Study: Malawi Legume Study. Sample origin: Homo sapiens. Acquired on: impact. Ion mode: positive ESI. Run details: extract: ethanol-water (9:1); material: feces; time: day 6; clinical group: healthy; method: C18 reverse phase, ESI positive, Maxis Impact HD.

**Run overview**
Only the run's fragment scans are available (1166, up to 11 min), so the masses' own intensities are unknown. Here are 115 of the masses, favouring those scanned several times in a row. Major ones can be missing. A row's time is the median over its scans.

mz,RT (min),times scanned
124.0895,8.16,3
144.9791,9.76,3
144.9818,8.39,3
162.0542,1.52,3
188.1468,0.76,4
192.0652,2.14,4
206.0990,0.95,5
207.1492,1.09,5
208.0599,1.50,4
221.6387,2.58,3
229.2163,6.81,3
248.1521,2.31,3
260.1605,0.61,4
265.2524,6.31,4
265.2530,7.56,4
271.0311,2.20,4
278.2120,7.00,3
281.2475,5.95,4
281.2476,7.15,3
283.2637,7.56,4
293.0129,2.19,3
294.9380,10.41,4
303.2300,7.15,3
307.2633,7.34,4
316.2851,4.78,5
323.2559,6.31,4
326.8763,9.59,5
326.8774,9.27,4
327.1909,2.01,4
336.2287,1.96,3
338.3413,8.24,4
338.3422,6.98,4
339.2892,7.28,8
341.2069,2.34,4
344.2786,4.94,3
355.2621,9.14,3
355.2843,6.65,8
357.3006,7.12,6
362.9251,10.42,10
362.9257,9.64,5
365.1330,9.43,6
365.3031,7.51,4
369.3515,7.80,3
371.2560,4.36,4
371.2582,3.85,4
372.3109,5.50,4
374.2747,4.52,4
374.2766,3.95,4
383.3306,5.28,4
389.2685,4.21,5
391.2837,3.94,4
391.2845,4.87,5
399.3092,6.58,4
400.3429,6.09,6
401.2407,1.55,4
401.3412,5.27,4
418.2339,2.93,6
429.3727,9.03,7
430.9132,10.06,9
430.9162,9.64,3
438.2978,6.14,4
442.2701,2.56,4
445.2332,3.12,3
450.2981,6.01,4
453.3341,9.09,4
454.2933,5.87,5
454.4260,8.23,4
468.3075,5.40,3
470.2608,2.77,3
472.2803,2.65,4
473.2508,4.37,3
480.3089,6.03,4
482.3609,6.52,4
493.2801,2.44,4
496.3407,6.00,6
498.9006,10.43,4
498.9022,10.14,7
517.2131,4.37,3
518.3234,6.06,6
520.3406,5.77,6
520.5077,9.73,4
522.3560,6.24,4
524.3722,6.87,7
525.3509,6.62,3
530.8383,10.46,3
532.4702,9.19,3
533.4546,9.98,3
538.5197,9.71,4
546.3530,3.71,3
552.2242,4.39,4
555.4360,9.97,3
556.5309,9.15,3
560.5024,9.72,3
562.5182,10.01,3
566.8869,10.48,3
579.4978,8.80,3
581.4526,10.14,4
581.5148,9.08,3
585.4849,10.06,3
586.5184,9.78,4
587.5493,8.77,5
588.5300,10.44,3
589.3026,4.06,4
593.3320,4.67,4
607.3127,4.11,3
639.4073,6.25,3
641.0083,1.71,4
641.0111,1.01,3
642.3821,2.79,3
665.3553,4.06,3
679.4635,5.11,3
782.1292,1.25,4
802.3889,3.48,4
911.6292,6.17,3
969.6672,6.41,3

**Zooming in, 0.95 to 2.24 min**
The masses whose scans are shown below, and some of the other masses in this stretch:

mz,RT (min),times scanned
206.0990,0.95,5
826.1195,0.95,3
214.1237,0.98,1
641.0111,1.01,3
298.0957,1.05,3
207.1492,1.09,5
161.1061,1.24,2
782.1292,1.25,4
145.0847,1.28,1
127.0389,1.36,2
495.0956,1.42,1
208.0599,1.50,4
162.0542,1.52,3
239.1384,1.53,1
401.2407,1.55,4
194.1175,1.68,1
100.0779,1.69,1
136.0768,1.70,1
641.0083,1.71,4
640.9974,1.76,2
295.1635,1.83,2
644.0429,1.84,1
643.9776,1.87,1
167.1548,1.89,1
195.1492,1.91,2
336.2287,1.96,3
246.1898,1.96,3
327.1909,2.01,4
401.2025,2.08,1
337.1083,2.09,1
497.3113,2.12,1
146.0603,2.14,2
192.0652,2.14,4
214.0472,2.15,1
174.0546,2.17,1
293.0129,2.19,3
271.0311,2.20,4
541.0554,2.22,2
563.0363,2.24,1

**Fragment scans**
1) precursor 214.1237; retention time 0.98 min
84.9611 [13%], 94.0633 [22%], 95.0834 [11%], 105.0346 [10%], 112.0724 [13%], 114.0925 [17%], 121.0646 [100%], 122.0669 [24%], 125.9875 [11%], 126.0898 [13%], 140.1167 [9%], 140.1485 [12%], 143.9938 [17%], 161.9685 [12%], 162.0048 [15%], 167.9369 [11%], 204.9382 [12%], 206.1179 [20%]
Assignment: Formula candidates: C14H16NO+, score 0.11.

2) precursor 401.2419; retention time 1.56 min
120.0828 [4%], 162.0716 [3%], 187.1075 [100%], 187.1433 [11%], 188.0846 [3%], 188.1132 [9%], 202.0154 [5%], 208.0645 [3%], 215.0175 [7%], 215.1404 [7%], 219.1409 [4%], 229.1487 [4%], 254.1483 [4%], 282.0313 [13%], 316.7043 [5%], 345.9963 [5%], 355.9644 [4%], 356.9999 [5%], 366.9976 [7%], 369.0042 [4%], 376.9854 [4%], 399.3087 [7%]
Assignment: Best ion formula, uncertain: C18H33N4O6+. A better scan would help confirm this. Estimated probability 0.86.
Annotated peaks: 187.1075 C8H15N2O3+ | 187.1433 C9H19N2O2+ | 215.1404 C10H19N2O3+
Possible structures for C18H32N4O6 [M+H]+ (probability): 4% CCC(C)C(NC(=O)C(N)C(C)O)C(=O)N1CCCC1C(=O)NC(C)C(=O)O (in silico) | 3% CC(C)CC(NC(=O)C(N)C(C)O)C(=O)N1CCCC1C(=O)NC(C)C(=O)O (in silico) | 3% COC(=O)CNC(=O)C1CCCN1C(=O)C(CC(C)C)NC(=O)C(N)C(C)O (in silico) | 90% other

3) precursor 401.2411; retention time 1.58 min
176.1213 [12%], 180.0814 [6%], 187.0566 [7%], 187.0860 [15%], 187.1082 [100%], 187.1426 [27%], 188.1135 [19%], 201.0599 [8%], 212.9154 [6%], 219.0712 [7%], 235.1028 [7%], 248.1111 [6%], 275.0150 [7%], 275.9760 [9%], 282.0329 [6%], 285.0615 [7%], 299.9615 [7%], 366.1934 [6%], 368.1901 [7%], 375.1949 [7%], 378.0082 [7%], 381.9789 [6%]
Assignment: Likely formula C18H32N4O6 ([M+H]+, ion C18H33N4O6+). A better scan would help confirm this. Estimated probability 0.71.
Annotated peaks: 180.0814 C13H10N+ | 187.0860 C11H11N2O+ | 187.1082 C8H15N2O3+ | 219.0712 C6H11N4O5+ | 235.1028 C7H15N4O5+
Possible structures for C18H32N4O6 [M+H]+ (probability): 4% CCC(C)C(NC(=O)C(N)C(C)O)C(=O)N1CCCC1C(=O)NC(C)C(=O)O (in silico) | 3% CC(C)CC(NC(=O)C(N)C(C)O)C(=O)N1CCCC1C(=O)NC(C)C(=O)O (in silico) | 3% COC(=O)CNC(=O)C1CCCN1C(=O)C(CC(C)C)NC(=O)C(N)C(C)O (in silico) | 90% other

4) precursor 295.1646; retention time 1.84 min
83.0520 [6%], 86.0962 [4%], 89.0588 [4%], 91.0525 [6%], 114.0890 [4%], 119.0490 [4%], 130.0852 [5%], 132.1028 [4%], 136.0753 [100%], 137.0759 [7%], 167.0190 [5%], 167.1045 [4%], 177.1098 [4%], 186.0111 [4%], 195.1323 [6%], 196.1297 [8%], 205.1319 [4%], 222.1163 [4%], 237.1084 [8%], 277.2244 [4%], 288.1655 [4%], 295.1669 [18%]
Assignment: [M+H]+ of C15H22N2O4; a weak lead is H-Tyr-Leu-OH, CC(C)CC(NC(=O)C(N)Cc1ccc(O)cc1)C(=O)O or something close to it. Estimated probability 0.60. Likely class: Carboxylic acids and derivatives.
Annotated peaks: 119.0490 C8H7O+ | 132.1028 C6H14NO2+ | 136.0753 C8H10NO+ | 295.1669 C15H23N2O4+ (precursor)
Possible structures for C15H22N2O4 [M+H]+ (probability): 23% H-Tyr-Leu-OH, CC(C)CC(NC(=O)C(N)Cc1ccc(O)cc1)C(=O)O | 7% H-Tyr-Ile-OH, CCC(C)C(NC(=O)C(N)Cc1ccc(O)cc1)C(=O)O | 5% CCCCC(NC(=O)C(N)Cc1ccc(O)cc1)C(=O)O | 65% other

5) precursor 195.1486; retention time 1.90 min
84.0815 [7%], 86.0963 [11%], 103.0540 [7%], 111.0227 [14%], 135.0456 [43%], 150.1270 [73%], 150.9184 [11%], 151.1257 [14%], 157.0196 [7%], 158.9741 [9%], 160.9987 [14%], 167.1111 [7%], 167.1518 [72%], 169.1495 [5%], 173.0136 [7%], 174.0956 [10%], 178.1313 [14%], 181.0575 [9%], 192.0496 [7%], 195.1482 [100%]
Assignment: The ion is C11H19N2O+. A better scan would help confirm this.

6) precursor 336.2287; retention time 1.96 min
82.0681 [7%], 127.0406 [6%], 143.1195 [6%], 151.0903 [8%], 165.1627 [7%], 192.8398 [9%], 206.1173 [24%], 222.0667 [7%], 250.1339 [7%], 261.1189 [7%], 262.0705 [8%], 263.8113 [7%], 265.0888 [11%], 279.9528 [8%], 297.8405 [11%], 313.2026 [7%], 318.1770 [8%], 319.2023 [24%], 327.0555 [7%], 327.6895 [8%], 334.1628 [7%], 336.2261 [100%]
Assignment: Best ion formula, uncertain: C18H30N3O3+. A better scan would help confirm this.

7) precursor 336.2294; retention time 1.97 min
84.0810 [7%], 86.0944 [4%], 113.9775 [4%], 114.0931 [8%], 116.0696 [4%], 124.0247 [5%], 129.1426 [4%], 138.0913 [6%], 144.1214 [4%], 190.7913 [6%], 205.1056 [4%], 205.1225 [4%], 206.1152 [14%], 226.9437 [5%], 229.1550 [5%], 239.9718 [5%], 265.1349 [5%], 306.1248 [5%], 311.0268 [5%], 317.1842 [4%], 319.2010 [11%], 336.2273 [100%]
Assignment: Best ion formula, uncertain: C18H30N3O3+. A better scan would help confirm this.

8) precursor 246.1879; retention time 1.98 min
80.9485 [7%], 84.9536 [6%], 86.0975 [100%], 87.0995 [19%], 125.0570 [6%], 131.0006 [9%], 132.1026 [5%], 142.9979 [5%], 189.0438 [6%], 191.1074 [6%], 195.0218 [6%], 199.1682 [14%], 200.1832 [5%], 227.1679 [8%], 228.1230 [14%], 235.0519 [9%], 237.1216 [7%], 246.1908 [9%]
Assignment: Low-mass fragments fit 86.0975 C5H12N+.

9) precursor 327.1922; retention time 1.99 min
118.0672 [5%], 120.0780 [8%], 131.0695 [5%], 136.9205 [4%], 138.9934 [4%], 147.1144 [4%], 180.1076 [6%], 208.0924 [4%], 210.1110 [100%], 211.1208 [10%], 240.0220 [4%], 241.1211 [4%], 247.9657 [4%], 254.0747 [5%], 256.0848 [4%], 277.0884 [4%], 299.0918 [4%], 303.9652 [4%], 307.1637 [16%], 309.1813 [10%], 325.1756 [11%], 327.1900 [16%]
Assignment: Best ion formula, uncertain: C16H27N2O5+. A better scan would help confirm this.

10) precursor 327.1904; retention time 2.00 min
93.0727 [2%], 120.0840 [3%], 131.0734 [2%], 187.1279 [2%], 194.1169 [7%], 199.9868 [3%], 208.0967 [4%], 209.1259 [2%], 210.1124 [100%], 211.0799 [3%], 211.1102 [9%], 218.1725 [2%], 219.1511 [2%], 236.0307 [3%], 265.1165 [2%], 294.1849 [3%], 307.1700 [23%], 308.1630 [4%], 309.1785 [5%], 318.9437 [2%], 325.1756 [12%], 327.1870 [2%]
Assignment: Best ion formula, uncertain: C16H27N2O5+. A better scan would help confirm this. Estimated probability 0.70.
Annotated peaks: 194.1169 C11H16NO2+ | 208.0967 C11H14NO3+ | 210.1124 C11H16NO3+

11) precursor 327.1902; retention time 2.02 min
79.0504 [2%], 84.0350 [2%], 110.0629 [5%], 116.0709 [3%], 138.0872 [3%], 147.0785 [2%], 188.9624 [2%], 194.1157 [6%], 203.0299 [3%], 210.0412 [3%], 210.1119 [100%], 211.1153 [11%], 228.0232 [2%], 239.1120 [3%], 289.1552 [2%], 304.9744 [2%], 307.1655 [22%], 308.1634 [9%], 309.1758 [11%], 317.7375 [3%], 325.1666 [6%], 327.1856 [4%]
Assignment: Best ion formula, uncertain: C16H27N2O5+. A better scan would help confirm this. Estimated probability 0.70.
Annotated peaks: 210.1119 C11H16NO3+

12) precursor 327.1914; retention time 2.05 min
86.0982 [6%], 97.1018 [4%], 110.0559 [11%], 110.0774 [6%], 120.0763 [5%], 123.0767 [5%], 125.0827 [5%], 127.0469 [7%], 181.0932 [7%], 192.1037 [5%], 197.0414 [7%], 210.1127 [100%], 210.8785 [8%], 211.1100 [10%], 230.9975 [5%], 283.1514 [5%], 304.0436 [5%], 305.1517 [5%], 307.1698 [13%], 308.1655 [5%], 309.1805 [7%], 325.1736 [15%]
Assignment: Best ion formula, uncertain: C16H27N2O5+. Estimated probability 0.72.
Annotated peaks: 97.1018 C7H13+ | 123.0767 C3H11N2O3+ | 210.1127 C11H16NO3+ | 309.1805 C16H25N2O4+ (H2O lost)

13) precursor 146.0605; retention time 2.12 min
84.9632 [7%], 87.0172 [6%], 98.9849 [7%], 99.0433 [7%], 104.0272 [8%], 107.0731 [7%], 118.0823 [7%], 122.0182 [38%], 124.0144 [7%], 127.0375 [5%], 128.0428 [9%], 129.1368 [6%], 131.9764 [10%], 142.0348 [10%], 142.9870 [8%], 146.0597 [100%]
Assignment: The ion is C9H8NO+. A better scan would help confirm this.

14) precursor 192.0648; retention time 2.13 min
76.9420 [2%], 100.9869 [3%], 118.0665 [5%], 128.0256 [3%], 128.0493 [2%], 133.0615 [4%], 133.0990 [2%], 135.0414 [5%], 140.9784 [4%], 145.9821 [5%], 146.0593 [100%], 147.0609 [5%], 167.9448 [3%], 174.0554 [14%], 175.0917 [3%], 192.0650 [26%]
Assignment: Likely (2-oxo-2,3-dihydro-1H-indol-3-yl)acetic acid, O=C(O)CC1C(O)=Nc2ccccc21 (C10H9NO3, [M+H]+). Estimated probability 0.73. Likely class: Indoles and derivatives. A better scan would help confirm this.
Annotated peaks: 146.0593 C9H8NO+ (CH2O2 lost) | 174.0554 C10H8NO2+ (H2O lost) | 192.0650 C10H10NO3+ (precursor)
Possible structures for C10H9NO3 [M+H]+ (probability): 73% (2-oxo-2,3-dihydro-1H-indol-3-yl)acetic acid, O=C(O)CC1C(O)=Nc2ccccc21 | 3% 4-hydroxy-1,2-dihydroquinoline-2-carboxylic acid, O=C(O)C1C=C(O)c2ccccc2N1 | 24% other

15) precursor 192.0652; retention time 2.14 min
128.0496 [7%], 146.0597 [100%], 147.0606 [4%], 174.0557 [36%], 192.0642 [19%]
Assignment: Likely (2-oxo-2,3-dihydro-1H-indol-3-yl)acetic acid, O=C(O)CC1C(O)=Nc2ccccc21 (C10H9NO3, [M+H]+). Estimated probability 0.78.
Annotated peaks: 128.0496 C9H6N+ (CH2O2 + H2O lost) | 146.0597 C9H8NO+ (CH2O2 lost) | 174.0557 C10H8NO2+ (H2O lost) | 192.0642 C10H10NO3+ (precursor)
Possible structures for C10H9NO3 [M+H]+ (probability): 78% (2-oxo-2,3-dihydro-1H-indol-3-yl)acetic acid, O=C(O)CC1C(O)=Nc2ccccc21 | 3% 4-hydroxy-1,2-dihydroquinoline-2-carboxylic acid, O=C(O)C1C=C(O)c2ccccc2N1 | 19% other

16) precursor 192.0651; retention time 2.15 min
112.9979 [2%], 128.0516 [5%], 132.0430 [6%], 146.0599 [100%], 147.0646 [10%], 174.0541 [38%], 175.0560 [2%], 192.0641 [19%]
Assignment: Tentatively (2-oxo-2,3-dihydro-1H-indol-3-yl)acetic acid, O=C(O)CC1C(O)=Nc2ccccc21 (C10H9NO3, [M+H]+). A better scan would help confirm this. Estimated probability 0.57.
Annotated peaks: 146.0599 C9H8NO+ (CH2O2 lost) | 174.0541 C10H8NO2+ (H2O lost) | 192.0641 C10H10NO3+ (precursor)
Possible structures for C10H9NO3 [M+H]+ (probability): 57% (2-oxo-2,3-dihydro-1H-indol-3-yl)acetic acid, O=C(O)CC1C(O)=Nc2ccccc21 | 4% 5-hydroxyindole-3-acetic acid, O=C(O)Cc1c[nH]c2ccc(O)cc12 | 39% other

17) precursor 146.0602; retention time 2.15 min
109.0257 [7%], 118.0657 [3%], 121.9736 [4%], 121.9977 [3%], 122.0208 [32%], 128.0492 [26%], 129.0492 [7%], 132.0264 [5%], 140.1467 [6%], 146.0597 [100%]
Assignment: The ion is C9H8NO+. A better scan would help confirm this.

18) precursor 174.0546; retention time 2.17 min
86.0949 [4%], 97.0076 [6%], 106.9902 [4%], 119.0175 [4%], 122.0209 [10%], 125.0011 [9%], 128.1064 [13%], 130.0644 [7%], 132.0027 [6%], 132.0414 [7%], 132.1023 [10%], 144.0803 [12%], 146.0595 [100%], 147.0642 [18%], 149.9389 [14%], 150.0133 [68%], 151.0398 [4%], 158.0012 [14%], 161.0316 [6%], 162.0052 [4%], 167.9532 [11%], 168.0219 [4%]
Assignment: Comes out with scan 14, and the two masses fit one molecule, C10H9NO3, as [M+H]+ there and [M+H-H2O]+ here. The ion is then C10H8NO2+.

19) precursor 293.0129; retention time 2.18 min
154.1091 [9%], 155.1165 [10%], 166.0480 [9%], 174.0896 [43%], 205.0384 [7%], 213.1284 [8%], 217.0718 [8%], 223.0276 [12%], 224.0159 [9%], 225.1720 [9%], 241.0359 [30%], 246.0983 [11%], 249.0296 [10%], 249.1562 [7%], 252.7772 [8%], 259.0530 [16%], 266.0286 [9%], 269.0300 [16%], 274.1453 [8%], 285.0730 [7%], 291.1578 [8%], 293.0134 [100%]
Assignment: Best ion formula, uncertain: C9H10N4NaO2S2+. A better scan would help confirm this.

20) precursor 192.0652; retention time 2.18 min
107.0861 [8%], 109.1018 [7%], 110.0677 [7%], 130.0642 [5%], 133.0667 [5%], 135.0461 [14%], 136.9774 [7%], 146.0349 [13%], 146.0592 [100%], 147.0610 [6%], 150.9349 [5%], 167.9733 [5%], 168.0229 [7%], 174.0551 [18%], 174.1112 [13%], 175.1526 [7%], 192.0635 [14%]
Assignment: Tentatively 5-hydroxyindole-3-acetic acid, O=C(O)Cc1c[nH]c2ccc(O)cc12 (C10H9NO3, [M+H]+). Estimated probability 0.52. Likely class: Indoles and derivatives. A better scan would help confirm this.
Annotated peaks: 146.0592 C9H8NO+ (CH2O2 lost) | 174.0551 C10H8NO2+ (H2O lost) | 192.0635 C10H10NO3+ (precursor)
Possible structures for C10H9NO3 [M+H]+ (probability): 52% 5-hydroxyindole-3-acetic acid, O=C(O)Cc1c[nH]c2ccc(O)cc12 | 6% (2-oxo-2,3-dihydro-1H-indol-3-yl)acetic acid, O=C(O)CC1C(O)=Nc2ccccc21 | 42% other

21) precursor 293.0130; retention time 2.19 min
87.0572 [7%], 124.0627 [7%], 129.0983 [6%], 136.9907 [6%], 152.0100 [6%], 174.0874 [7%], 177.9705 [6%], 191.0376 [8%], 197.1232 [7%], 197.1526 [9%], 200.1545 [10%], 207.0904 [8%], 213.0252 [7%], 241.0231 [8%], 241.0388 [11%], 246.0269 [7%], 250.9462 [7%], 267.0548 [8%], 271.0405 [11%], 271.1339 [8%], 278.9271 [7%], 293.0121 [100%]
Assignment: Best ion formula, uncertain: C9H10N4NaO2S2+. A better scan would help confirm this.

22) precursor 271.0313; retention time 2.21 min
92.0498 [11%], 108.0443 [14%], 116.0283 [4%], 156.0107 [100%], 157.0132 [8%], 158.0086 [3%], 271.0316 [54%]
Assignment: Level 2: sulfamethizole | C9H10N4O2S2 | [M+H]+ | c1(C)nnc(NS(=O)(=O)c2ccc(N)cc2)s1 A positional isomer or stereoisomer could give the same spectrum.
Annotated peaks: 92.0498 C6H6N+ (*c1ccc(N)cc1) | 108.0443 C6H6NO+ | 116.0283 C3H6N3S+ | 156.0107 C6H6NO2S+ (*S(=O)(=O)c1ccc(N)cc1) | 158.0086 C6H8NS2+ | 271.0316 C9H11N4O2S2+ (precursor)

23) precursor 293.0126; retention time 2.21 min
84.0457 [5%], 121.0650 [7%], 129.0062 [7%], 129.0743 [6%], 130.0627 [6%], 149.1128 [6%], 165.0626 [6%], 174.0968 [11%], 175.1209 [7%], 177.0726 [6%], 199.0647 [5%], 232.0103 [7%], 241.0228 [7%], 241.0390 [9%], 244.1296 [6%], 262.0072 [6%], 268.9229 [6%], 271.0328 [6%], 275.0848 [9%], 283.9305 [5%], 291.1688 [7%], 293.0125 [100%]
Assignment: Comes out with scan 22, and the two masses fit one molecule, C9H10N4O2S2, as [M+H]+ there and [M+Na]+ here. The ion is then C9H10N4NaO2S2+.

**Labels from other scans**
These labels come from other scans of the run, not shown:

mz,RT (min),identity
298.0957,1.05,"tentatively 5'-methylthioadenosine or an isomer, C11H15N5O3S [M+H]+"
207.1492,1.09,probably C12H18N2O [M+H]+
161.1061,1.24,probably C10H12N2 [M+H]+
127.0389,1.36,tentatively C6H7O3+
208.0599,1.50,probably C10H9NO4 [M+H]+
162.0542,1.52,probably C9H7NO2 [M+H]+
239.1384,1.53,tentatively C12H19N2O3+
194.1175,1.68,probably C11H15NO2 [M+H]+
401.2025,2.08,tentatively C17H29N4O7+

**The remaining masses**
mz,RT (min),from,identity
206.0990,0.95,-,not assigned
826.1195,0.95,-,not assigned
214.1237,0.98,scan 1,not assigned
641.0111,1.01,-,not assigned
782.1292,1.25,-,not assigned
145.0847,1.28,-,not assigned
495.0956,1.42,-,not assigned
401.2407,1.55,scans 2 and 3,probably C18H32N4O6 [M+H]+
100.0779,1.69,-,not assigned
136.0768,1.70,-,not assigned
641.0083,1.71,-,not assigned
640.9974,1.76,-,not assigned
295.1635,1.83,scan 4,"tentatively H-Tyr-Leu-OH or an isomer, C15H22N2O4 [M+H]+"
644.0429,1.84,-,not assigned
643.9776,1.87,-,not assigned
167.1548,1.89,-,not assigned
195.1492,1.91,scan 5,probably C11H19N2O+
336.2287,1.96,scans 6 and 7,tentatively C18H30N3O3+
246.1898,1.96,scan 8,not assigned
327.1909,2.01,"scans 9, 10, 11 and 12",tentatively C16H27N2O5+
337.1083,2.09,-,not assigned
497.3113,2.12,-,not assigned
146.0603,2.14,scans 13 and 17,probably C9H8NO+
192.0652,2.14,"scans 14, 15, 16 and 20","likely (2-oxo-2,3-dihydro-1H-indol-3-yl)acetic acid, C10H9NO3 [M+H]+"
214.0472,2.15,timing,"probably [M+Na]+ of the molecule that gives 192.0652 (likely (2-oxo-2,3-dihydro-1H-indol-3-yl)acetic acid)"
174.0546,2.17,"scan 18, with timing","probably [M+H-H2O]+ of the molecule that gives 192.0652 (likely (2-oxo-2,3-dihydro-1H-indol-3-yl)acetic acid)"
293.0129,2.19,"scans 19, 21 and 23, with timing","probably [M+Na]+ of the molecule that gives 271.0311 (putatively sulfamethizole), often an added standard"
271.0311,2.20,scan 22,"putatively sulfamethizole, C9H10N4O2S2 [M+H]+, often an added standard"
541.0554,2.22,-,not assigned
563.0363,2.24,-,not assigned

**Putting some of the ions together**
- At 2.14 min, 3 masses probably come from one molecule, likely (2-oxo-2,3-dihydro-1H-indol-3-yl)acetic acid (C10H9NO3): 192.0652 [M+H]+, 214.0472 [M+Na]+ and 174.0546 [M+H-H2O]+.
- At 2.20 min, 2 masses probably come from one molecule, putatively sulfamethizole (C9H10N4O2S2), often an added standard: 271.0311 [M+H]+ and 293.0129 [M+Na]+.